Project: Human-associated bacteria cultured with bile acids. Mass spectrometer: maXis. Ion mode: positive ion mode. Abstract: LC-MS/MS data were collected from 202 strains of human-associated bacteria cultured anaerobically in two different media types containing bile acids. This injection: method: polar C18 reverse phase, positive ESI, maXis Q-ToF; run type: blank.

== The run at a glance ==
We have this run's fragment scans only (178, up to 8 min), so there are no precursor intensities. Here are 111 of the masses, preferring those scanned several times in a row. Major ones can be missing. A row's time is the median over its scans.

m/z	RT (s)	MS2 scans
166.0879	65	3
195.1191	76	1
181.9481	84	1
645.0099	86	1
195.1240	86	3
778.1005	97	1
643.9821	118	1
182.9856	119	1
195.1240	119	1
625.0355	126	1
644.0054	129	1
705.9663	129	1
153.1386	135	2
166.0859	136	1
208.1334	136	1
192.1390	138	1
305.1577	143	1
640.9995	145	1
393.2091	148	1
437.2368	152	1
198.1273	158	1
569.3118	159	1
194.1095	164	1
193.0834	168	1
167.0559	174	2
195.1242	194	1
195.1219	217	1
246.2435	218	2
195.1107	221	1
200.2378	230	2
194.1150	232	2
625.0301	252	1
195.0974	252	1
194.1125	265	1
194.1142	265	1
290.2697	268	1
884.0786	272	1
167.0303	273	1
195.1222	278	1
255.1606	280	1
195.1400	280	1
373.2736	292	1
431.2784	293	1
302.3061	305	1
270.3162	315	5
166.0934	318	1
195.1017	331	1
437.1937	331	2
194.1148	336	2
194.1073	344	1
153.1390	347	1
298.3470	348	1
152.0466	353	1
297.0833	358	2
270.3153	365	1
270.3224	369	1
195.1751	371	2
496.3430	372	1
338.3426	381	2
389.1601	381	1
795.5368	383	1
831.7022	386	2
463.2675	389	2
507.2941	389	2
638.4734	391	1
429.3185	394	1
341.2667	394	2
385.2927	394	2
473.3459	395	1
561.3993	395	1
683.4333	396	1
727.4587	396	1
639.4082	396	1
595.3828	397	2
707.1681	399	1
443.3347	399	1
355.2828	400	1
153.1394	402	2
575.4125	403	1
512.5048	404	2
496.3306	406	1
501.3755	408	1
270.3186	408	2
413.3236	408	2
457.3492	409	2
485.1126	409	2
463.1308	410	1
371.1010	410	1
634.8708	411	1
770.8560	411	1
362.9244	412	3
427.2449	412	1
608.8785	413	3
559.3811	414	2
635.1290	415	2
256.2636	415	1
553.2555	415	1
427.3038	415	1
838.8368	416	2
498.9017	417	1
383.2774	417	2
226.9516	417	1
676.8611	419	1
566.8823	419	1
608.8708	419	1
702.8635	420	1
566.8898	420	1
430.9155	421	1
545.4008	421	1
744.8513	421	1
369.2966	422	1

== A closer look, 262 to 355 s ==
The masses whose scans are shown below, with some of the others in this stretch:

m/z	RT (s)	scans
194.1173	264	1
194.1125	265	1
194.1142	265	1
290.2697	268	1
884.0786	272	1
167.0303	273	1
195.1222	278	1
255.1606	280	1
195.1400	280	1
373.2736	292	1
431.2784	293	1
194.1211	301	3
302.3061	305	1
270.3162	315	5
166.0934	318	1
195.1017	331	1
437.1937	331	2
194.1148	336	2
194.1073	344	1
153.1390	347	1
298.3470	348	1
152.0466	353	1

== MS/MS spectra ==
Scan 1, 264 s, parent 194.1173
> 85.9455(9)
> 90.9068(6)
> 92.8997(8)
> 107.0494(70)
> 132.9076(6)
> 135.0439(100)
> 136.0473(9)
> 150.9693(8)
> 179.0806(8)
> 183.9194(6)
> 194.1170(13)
Ion formula C11H16NO2+; adduct and structure open. A better scan would help confirm this.

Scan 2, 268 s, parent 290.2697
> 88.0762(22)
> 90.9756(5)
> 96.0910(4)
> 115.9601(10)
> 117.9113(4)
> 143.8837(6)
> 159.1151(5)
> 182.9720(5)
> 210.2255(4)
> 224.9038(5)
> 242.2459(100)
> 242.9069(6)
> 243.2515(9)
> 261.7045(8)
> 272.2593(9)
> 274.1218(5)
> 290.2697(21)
Ion formula C16H36NO3+; adduct and structure open. A better scan would help confirm this.

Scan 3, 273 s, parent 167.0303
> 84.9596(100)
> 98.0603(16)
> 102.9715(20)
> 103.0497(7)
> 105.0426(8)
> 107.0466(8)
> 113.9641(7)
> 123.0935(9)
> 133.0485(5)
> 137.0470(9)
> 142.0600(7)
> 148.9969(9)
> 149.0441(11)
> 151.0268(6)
Reads as inorganic or metal-containing ion. A better scan would help confirm this.

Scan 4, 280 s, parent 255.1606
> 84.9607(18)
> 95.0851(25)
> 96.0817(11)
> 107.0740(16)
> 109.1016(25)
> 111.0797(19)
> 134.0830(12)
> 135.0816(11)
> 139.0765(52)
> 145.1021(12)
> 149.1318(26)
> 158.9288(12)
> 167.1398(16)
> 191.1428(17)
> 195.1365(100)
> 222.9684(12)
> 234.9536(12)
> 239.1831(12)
Ion formula probably C14H23O4+. A better scan would help confirm this.

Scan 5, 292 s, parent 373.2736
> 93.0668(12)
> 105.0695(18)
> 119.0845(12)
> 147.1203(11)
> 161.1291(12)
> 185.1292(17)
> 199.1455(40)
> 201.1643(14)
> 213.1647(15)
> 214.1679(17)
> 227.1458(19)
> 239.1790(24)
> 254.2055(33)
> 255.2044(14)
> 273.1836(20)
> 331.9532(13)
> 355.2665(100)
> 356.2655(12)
Ion formula C24H37O3+; adduct and structure open. Some main peaks are unassigned, so the spectrum may be mixed.

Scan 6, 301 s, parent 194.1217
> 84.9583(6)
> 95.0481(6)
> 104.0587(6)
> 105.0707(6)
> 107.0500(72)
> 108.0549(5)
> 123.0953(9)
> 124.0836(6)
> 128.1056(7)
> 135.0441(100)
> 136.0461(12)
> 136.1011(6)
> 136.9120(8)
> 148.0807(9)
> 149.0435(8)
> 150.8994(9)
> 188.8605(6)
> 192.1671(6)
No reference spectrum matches. No confident formula.

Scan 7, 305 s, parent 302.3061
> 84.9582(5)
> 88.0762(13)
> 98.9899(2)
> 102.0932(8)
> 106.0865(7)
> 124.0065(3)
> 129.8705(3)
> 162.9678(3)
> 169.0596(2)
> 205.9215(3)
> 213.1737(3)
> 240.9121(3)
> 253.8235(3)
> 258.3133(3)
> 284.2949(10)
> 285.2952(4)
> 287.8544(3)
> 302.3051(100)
Ion formula C18H40NO2+; adduct and structure open.

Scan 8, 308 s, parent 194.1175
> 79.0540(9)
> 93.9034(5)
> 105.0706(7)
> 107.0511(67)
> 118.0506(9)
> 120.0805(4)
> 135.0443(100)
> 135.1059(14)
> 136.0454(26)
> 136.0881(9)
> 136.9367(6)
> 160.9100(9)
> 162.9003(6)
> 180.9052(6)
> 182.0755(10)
Ion formula C11H16NO2+; adduct and structure open. A better scan would help confirm this. Some main peaks are unassigned, so the spectrum may be mixed.

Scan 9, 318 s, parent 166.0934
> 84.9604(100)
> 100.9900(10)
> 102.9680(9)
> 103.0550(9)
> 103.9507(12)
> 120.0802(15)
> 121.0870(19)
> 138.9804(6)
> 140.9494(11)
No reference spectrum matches. No confident formula.

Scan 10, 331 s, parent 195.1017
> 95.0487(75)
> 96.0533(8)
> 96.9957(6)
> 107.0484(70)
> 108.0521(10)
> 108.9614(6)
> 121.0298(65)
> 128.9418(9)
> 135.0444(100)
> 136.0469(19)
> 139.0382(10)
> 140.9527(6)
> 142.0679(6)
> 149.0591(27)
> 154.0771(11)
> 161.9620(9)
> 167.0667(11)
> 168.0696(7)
Likely formula C11H14O3 ([M+H]+, ion C11H15O3+). A better scan would help confirm this.
Candidates for C11H14O3 [M+H]+, with the chance of each: Butyl paraben, CCCCOC(=O)c1ccc(O)cc1, p=0.15 | Isobutyl 4-hydroxybenzoate, CC(C)COC(=O)c1ccc(O)cc1, p=0.05 | none of these, p=0.80

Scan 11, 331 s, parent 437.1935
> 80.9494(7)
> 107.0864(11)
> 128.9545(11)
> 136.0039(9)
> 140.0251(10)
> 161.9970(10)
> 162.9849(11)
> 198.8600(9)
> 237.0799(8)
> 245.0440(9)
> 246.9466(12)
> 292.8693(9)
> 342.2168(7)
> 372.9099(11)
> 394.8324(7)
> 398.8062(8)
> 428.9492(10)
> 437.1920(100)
Ion formula probably C24H30NaO6+. A better scan would help confirm this.

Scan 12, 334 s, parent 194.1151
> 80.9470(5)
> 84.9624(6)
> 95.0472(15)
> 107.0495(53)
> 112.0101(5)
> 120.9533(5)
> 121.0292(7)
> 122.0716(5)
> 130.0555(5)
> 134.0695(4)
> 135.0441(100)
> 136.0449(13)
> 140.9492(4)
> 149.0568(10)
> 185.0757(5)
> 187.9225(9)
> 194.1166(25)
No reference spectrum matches. No confident formula. Precursor loses C2H7N to 149.0568.

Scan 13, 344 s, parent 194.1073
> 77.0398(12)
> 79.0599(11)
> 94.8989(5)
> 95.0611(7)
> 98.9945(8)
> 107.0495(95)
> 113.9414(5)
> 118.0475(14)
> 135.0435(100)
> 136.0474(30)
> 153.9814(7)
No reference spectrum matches. No confident formula.

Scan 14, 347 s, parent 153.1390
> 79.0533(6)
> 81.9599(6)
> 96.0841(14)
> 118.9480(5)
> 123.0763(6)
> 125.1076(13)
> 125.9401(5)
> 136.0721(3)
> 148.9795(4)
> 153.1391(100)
Ion formula probably C9H17N2+.

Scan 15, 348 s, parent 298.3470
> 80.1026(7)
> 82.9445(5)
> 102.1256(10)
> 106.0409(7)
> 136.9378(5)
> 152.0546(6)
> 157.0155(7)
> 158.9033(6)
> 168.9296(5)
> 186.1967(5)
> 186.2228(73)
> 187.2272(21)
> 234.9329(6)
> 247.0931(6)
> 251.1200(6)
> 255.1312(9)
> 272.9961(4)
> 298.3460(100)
Ion formula probably C20H44N+.

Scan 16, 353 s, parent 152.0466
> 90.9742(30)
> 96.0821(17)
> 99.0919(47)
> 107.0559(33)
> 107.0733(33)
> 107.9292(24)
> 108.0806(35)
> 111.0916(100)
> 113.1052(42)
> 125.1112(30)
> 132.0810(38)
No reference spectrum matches. No confident formula.

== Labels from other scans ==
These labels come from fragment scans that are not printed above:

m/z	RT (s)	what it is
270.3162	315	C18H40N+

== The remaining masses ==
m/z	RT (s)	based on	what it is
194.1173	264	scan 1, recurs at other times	probably C11H16NO2+ (perhaps background, or a peak's tail)
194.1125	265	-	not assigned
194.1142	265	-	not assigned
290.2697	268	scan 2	probably C16H36NO3+
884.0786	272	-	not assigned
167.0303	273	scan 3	probably an inorganic or metal-containing ion
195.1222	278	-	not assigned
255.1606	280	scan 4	tentatively C14H23O4+
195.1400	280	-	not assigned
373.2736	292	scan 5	probably C24H37O3+ (the spectrum may be mixed)
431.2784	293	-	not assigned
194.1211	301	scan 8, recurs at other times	probably C11H16NO2+ (the spectrum may be mixed) (perhaps background, or a peak's tail)
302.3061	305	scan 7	probably C18H40NO2+
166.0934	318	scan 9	not assigned
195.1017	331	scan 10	probably C11H14O3 [M+H]+
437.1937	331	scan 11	tentatively C24H30NaO6+
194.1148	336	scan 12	not assigned
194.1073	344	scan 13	not assigned
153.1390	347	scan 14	tentatively C9H17N2+
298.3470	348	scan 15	tentatively C20H44N+
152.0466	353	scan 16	not assigned